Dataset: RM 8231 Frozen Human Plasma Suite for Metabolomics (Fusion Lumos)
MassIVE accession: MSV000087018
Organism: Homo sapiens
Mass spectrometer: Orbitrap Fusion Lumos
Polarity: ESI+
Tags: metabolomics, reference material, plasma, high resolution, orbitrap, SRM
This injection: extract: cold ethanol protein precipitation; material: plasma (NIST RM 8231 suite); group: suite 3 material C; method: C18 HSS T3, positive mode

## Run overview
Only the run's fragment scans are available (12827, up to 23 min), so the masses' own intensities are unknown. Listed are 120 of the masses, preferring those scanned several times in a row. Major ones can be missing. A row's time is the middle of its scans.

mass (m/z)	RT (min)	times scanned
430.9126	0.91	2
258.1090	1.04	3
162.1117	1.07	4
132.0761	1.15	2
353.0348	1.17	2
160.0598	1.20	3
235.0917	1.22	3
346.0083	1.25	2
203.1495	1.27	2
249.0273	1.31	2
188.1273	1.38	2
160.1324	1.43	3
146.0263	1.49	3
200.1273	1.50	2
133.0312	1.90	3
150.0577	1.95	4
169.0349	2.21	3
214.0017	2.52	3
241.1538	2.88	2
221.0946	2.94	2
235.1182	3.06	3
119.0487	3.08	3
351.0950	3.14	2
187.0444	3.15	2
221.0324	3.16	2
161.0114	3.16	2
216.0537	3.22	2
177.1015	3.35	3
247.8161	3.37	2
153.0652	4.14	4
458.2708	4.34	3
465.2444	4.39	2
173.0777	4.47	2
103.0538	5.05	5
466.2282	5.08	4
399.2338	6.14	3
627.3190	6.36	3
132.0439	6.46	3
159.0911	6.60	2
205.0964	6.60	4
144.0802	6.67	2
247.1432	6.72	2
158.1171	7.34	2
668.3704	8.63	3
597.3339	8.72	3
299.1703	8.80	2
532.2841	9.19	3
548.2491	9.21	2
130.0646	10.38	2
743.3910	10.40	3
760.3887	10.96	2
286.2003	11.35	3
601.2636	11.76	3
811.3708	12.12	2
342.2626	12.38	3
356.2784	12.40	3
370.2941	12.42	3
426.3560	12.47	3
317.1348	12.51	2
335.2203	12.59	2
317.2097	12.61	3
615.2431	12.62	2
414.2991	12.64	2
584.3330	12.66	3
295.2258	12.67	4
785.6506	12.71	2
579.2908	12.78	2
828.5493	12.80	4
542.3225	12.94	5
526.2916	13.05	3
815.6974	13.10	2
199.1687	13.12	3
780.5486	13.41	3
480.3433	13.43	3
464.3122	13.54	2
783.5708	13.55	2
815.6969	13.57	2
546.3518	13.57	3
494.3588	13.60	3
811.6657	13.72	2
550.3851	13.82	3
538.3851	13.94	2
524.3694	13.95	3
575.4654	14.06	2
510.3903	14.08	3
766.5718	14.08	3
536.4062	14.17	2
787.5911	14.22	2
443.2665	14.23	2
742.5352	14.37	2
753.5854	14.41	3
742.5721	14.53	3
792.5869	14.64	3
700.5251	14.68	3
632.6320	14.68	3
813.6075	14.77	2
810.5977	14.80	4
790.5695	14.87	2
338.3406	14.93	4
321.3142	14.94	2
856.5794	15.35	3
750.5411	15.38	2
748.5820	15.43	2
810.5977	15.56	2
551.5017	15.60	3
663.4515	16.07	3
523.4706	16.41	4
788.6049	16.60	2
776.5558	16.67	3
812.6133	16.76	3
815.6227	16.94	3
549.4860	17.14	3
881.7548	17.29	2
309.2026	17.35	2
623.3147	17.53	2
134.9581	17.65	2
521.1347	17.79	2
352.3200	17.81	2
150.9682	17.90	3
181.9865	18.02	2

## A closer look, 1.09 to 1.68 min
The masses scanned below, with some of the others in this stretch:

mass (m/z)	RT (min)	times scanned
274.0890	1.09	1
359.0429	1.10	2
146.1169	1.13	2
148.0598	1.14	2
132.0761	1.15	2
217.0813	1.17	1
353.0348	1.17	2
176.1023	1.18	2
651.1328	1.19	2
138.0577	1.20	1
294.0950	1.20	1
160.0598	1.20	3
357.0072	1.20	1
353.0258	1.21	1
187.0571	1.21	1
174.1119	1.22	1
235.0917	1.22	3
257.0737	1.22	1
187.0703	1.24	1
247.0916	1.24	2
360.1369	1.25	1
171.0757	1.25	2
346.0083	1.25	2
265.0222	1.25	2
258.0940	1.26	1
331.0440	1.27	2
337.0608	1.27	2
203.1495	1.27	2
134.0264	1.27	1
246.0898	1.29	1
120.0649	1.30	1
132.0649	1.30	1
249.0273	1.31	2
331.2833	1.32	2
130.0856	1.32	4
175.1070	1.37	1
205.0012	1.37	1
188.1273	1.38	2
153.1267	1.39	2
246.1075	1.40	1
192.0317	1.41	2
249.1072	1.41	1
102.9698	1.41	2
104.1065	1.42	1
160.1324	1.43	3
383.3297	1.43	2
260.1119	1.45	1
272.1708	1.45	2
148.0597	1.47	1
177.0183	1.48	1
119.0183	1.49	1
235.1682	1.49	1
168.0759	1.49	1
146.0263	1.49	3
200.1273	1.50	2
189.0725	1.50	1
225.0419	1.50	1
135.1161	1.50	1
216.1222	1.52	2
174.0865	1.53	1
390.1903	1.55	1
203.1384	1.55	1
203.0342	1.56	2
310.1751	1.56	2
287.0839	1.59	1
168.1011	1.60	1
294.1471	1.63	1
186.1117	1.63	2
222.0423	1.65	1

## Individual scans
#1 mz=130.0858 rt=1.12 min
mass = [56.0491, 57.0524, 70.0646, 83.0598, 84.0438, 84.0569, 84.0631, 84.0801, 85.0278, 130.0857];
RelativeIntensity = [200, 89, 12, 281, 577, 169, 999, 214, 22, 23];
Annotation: Mass differences fit CH2O2 to 84.0801, C2H6O to 84.0438. Likely formula C6H11NO2 ([M+H]+, ion C6H12NO2+). Some main peaks are unassigned, so the spectrum may be mixed.

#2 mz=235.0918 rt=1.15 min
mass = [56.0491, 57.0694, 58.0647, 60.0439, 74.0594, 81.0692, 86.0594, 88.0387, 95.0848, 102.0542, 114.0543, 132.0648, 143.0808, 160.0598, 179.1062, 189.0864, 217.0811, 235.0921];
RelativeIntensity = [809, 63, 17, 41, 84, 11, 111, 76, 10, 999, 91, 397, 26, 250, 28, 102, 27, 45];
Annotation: Mass differences fit CH2O2 to 189.0864, C2H5NO2 to 160.0598. Likely Ethylenediaminetriacetic acid, O=C(O)CNCCN(CC(=O)O)CC(=O)O (C8H14N2O6, [M+H]+). Confidence 0.70. Class: Carboxylic acids and derivatives.
Possible structures for C8H14N2O6 [M+H]+ (probability): Ethylenediaminetriacetic acid, O=C(O)CNCCN(CC(=O)O)CC(=O)O, p=70% | something else, p=30%

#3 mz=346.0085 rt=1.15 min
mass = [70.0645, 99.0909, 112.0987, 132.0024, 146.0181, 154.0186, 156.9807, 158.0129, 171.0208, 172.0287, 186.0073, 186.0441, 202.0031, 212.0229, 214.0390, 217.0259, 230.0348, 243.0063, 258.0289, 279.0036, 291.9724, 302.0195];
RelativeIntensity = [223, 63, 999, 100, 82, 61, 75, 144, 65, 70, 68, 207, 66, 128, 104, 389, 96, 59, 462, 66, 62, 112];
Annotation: Likely metal adduct ion. Confidence 0.73.

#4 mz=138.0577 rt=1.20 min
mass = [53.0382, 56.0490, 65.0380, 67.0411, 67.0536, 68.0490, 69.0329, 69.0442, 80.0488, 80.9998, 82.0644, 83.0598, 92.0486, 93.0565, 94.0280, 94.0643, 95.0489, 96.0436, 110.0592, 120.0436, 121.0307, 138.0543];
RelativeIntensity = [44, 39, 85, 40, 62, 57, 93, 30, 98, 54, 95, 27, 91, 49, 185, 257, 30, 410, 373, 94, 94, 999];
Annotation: Mass differences fit NH3 to 121.0307.

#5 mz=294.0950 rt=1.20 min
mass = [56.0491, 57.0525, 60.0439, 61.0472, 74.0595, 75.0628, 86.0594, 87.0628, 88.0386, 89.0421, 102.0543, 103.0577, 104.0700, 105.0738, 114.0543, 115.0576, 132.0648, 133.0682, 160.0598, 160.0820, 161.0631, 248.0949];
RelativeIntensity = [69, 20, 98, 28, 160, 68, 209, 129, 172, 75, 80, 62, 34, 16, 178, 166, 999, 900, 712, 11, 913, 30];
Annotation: Small ions: 160.0598 C6H10NO4+, 132.0648 C5H10NO3+, 114.0543 C5H8NO2+, 88.0386 C3H6NO2+, 86.0594 C4H8NO+.

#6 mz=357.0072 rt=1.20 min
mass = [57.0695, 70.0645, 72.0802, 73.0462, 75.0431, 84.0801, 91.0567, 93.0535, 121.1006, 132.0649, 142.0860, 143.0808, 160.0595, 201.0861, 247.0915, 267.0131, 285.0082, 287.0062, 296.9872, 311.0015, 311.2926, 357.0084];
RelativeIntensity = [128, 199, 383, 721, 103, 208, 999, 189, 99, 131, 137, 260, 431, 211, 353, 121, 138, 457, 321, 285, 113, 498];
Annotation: Mass differences fit CH2O2 to 311.0015. Small ions: 143.0808 C6H11N2O2+, 93.0535 C3H9O3+, 84.0801 C5H10N+, 72.0802 C4H10N+, 70.0645 C4H8N+.

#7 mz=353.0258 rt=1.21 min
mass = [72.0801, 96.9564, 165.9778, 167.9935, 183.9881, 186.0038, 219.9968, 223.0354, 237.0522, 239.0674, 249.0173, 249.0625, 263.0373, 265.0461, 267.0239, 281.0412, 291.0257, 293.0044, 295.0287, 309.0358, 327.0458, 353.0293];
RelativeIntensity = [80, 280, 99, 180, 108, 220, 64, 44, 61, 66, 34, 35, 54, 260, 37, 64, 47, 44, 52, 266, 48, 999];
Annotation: Probably not a sample metabolite as such: calcium adduct ion, CaC10H14N2O8Na+. Confidence 0.81.

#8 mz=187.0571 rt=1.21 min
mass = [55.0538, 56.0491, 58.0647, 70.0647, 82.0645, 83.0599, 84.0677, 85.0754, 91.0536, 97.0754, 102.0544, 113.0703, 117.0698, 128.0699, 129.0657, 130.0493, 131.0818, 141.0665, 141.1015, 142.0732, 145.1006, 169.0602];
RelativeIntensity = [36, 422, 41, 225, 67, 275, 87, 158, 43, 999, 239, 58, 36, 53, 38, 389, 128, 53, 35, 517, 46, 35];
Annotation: Small ions: 130.0493 C5H8NO3+, 113.0703 C5H9N2O+, 83.0599 C4H7N2+, 82.0645 C5H8N+, 56.0491 C3H6N+.

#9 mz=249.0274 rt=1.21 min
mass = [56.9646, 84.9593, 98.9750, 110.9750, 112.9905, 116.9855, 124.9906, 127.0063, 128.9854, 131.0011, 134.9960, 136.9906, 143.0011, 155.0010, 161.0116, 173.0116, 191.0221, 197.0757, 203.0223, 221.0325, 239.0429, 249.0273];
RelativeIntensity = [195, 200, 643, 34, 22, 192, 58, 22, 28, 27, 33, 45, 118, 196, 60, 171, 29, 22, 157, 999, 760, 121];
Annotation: Probably not a sample metabolite as such: calcium adduct ion, CaC7H13O7+. Confidence 0.95.

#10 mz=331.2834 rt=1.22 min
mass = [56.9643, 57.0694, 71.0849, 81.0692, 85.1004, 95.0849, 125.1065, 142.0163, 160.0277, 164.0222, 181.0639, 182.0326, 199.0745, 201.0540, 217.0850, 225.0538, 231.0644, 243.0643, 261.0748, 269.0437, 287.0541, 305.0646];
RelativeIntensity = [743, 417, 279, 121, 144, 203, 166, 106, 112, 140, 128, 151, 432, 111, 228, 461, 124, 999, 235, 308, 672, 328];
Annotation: Composition C19H39O4+; not identified further. Some main peaks are unassigned, so the spectrum may be mixed.

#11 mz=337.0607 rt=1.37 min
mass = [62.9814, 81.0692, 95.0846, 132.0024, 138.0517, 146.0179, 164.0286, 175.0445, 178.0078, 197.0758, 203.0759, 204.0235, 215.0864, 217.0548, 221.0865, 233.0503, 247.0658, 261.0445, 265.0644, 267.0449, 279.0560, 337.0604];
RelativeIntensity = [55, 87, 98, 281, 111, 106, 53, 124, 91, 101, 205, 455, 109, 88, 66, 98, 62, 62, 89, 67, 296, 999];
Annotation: Small ions: 95.0846 C7H11+, 81.0692 C6H9+.

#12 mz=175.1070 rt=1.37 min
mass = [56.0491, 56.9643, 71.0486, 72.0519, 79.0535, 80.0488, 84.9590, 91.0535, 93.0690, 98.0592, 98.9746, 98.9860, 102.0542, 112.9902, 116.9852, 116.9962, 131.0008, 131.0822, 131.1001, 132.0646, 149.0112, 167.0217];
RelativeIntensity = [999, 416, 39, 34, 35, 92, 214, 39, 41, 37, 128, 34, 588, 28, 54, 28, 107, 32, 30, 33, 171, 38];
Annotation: Likely formula C7H14N2O3 ([M+H]+, ion C7H15N2O3+). Confidence 0.90. Class: Carboxylic acids and derivatives. A better scan would help confirm this.

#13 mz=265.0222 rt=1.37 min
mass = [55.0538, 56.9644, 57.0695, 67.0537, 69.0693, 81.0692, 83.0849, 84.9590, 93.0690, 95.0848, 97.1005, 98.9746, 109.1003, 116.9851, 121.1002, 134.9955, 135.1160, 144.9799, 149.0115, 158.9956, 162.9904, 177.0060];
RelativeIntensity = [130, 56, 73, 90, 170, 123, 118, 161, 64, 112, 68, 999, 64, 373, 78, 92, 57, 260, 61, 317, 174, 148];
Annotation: Probably not a sample metabolite as such: calcium adduct ion, CaC7H13O8+. A better scan would help confirm this. Confidence 0.90.

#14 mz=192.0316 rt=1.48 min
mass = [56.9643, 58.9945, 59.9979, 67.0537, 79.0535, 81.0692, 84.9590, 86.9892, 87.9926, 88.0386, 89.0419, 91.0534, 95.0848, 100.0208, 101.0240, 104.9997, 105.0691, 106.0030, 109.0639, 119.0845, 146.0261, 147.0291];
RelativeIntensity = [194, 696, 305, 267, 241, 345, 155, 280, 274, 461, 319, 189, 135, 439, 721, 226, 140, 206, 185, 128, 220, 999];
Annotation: Mass differences fit CH2O2 to 146.0261. Likely formula C6H9NO4S ([M+H]+, ion C6H10NO4S+).

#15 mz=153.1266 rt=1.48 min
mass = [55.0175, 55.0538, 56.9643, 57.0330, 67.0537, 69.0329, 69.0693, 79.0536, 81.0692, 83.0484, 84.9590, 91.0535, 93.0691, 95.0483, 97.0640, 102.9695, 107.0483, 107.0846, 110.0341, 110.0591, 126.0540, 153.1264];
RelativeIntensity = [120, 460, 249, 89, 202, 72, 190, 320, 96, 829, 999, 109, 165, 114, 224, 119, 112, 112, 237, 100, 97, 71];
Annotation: Mass differences fit C2H6O to 107.0846, C4H8 to 97.0640. Likely formula C10H16O ([M+H]+, ion C10H17O+). Confidence 0.72.
Possible structures for C10H16O [M+H]+ (probability): 2,4-Decadienal, CCCCCC=CC=CC=O, p=25% | dec-1-en-4-yn-3-ol, C=CC(O)C#CCCCCC, p=5% | something else, p=70%

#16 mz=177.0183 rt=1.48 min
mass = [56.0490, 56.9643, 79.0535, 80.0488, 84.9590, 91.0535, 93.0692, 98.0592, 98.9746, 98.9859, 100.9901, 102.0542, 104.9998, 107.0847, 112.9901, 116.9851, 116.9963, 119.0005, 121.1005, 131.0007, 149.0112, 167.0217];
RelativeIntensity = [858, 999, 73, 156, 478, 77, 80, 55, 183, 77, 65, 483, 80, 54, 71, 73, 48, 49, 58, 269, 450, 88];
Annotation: Probably not a sample metabolite as such: calcium adduct ion, CaC4H8N3ONa+. Confidence 0.84.

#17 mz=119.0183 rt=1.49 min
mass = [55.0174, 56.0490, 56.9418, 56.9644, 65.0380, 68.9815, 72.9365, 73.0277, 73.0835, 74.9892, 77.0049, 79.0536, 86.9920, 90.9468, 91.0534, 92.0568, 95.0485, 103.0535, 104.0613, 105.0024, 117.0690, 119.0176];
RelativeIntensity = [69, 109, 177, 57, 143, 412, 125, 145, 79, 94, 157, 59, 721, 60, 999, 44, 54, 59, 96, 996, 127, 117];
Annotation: Probably not a sample metabolite as such: magnesium adduct ion, MgC2H7O4+. Confidence 0.87.

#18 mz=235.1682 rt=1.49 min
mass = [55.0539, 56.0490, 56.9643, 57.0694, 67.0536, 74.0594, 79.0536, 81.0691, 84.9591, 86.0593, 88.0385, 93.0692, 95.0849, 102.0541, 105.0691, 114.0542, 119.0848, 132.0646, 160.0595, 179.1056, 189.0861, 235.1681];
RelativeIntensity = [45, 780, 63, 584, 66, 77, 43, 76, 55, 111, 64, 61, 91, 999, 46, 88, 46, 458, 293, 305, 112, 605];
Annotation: Mass differences fit C4H8 to 179.1056. Composition C15H23O2+; not identified further. A better scan would help confirm this. Some main peaks are unassigned, so the spectrum may be mixed.

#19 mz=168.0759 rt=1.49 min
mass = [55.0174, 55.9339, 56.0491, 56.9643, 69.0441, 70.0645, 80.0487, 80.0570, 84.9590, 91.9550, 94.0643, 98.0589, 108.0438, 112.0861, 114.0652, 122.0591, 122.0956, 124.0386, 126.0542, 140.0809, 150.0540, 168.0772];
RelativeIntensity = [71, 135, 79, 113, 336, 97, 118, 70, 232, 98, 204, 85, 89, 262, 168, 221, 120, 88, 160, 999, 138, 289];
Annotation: Mass differences fit CO to 140.0809. Ion formula probably C7H10N3O2+. Confidence 0.74.

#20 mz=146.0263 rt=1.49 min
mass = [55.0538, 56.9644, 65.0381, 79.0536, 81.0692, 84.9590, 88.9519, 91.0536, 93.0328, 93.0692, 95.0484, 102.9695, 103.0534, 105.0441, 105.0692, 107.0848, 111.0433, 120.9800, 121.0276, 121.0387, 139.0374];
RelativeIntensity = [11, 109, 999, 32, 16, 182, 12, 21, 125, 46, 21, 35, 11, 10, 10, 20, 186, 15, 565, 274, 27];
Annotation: Ion formula probably C5H8NO2S+. A better scan would help confirm this. Some main peaks are unassigned, so the spectrum may be mixed.

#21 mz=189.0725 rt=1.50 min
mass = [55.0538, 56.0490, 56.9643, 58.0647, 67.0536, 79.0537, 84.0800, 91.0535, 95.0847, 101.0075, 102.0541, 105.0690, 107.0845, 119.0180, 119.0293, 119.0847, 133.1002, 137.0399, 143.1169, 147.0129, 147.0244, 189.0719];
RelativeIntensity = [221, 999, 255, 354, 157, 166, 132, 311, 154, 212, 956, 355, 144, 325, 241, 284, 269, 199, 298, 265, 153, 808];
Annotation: Mass differences fit C3H6 to 147.0244. Small ions: 105.0690 C8H9+, 91.0535 C7H7+, 79.0537 C6H7+, 58.0647 C3H8N+, 56.0490 C3H6N+.

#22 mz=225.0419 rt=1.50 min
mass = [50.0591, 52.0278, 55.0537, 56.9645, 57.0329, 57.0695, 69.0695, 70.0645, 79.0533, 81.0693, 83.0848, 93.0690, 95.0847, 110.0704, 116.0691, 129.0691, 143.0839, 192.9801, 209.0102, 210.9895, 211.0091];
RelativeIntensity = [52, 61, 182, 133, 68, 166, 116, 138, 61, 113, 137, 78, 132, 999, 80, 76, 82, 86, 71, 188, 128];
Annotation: Small ions: 110.0704 C5H8N3+, 83.0848 C6H11+, 70.0645 C4H8N+, 57.0695 C4H9+, 55.0537 C4H7+.

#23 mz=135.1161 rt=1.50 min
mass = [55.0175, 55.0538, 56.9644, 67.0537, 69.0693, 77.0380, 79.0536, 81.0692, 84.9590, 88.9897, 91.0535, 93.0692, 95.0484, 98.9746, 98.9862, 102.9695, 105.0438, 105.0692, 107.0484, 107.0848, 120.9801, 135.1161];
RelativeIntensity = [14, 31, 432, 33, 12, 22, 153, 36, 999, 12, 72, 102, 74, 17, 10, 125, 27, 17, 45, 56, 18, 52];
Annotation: Mass differences fit C3H6 to 93.0692, C4H8 to 79.0536. Ion formula probably C10H15+. Another ion of the same compound would help confirm this. Some main peaks are unassigned, so the spectrum may be mixed.

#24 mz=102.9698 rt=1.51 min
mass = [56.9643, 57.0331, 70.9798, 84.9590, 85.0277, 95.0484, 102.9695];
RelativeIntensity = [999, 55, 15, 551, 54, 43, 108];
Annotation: Probably not a sample metabolite as such: calcium adduct ion, CaCH3O3+. Confidence 0.91.

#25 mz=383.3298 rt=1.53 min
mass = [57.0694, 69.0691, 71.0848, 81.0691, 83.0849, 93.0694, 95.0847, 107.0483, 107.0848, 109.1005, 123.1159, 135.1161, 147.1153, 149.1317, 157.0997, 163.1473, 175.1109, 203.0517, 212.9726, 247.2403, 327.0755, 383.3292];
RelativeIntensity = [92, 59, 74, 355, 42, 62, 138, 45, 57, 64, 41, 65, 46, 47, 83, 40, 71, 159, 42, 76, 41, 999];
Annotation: [M+H]+ of C27H42O; a weak lead is 3,5-cholestadien-7-one, CC(C)CCCC(C)C1CCC2C3C(=O)C=C4C=CCCC4(C)C3CCC12C or something close to it. Confidence 0.51. Class: Steroids and steroid derivatives.
Possible structures for C27H42O [M+H]+ (probability): 3,5-cholestadien-7-one, CC(C)CCCC(C)C1CCC2C3C(=O)C=C4C=CCCC4(C)C3CCC12C, p=41% | CC(C)CCCC(C)C1CCC2C3=CC=C4CC(=O)CCC4(C)C3CCC21C, p=20% | CC(C)CCCC(C)C1CCC2C3=CC(=O)C4CC=CCC4(C)C3CCC21C, p=6% | something else, p=33%

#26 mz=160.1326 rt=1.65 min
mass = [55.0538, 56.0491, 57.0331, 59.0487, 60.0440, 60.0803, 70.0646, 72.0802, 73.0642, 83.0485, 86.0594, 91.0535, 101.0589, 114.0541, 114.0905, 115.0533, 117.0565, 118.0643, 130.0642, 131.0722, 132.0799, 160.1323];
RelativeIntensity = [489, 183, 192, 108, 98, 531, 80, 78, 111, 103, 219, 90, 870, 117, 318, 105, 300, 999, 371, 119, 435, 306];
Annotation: Mass differences fit C2H6O to 114.0905, C3H9N to 101.0589. Ion formula probably C8H18NO2+. Confidence 0.86.

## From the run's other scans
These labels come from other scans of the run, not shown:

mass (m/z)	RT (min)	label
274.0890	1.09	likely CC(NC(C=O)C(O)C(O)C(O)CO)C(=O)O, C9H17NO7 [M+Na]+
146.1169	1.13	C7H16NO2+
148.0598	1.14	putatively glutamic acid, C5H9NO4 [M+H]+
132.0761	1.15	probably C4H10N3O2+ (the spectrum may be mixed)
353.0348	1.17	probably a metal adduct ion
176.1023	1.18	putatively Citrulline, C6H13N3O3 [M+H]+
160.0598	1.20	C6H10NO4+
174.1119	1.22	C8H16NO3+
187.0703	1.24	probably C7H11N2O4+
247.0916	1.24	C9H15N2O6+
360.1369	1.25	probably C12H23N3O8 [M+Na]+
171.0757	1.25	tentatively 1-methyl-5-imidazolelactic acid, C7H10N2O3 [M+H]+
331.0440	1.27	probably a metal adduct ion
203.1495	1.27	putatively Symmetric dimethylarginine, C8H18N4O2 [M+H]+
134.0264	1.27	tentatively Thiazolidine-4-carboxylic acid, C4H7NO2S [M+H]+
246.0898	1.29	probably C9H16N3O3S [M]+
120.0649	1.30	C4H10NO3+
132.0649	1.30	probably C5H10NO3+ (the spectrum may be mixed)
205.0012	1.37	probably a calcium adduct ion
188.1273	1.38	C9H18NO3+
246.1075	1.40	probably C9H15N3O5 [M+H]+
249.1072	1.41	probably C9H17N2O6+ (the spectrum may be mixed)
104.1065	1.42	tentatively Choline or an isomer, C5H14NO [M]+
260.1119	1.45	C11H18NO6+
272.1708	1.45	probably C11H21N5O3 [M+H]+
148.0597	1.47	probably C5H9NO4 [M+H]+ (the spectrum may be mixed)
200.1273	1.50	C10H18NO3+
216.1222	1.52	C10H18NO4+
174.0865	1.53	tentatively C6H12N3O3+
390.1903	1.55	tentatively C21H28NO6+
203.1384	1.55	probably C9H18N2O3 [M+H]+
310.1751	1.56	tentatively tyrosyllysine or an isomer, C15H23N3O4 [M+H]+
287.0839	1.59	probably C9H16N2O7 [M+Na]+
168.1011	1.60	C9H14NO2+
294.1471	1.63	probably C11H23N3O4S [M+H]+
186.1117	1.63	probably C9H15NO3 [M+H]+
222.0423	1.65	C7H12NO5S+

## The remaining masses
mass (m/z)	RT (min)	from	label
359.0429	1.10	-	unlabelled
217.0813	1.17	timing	probably [M+H-H2O]+ of the molecule that gives 235.0917 (likely Ethylenediaminetriacetic acid)
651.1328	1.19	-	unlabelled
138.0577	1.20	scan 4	unlabelled
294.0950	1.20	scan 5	unlabelled
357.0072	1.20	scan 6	unlabelled
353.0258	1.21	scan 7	probably a calcium adduct ion
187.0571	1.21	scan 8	unlabelled
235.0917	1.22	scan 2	likely Ethylenediaminetriacetic acid, C8H14N2O6 [M+H]+
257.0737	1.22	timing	probably [M+Na]+ of the molecule that gives 235.0917 (likely Ethylenediaminetriacetic acid)
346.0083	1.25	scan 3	probably a metal adduct ion
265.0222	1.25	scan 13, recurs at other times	probably a calcium adduct ion (perhaps background, or a peak's tail)
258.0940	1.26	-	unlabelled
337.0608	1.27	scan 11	unlabelled
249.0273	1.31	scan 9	probably a calcium adduct ion
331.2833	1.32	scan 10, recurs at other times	probably C19H39O4+ (the spectrum may be mixed) (perhaps background, or a peak's tail)
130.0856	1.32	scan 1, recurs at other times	probably C6H11NO2 [M+H]+ (the spectrum may be mixed) (perhaps background, or a peak's tail)
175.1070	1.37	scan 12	probably C7H14N2O3 [M+H]+
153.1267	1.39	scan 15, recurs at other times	probably C10H16O [M+H]+ (perhaps background, or a peak's tail)
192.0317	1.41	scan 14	probably C6H9NO4S [M+H]+
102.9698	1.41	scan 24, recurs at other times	probably a calcium adduct ion (perhaps background, or a peak's tail)
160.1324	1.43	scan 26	tentatively C8H18NO2+
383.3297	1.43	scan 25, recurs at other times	tentatively 3,5-cholestadien-7-one or an isomer, C27H42O [M+H]+ (perhaps background, or a peak's tail)
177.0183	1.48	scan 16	probably a calcium adduct ion
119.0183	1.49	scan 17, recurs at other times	probably a magnesium adduct ion (perhaps background, or a peak's tail)
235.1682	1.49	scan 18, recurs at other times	probably C15H23O2+ (the spectrum may be mixed) (perhaps background, or a peak's tail)
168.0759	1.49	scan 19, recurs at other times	tentatively C7H10N3O2+ (perhaps background, or a peak's tail)
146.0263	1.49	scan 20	tentatively C5H8NO2S+ (the spectrum may be mixed)
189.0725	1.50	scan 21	unlabelled
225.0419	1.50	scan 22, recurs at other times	unlabelled (perhaps background, or a peak's tail)
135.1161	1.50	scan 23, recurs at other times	tentatively C10H15+ (the spectrum may be mixed) (perhaps background, or a peak's tail)
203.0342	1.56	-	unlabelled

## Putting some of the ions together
- At 1.22 min, 3 masses probably come from one molecule, likely Ethylenediaminetriacetic acid (C8H14N2O6): 235.0917 [M+H]+, 257.0737 [M+Na]+ and 217.0813 [M+H-H2O]+.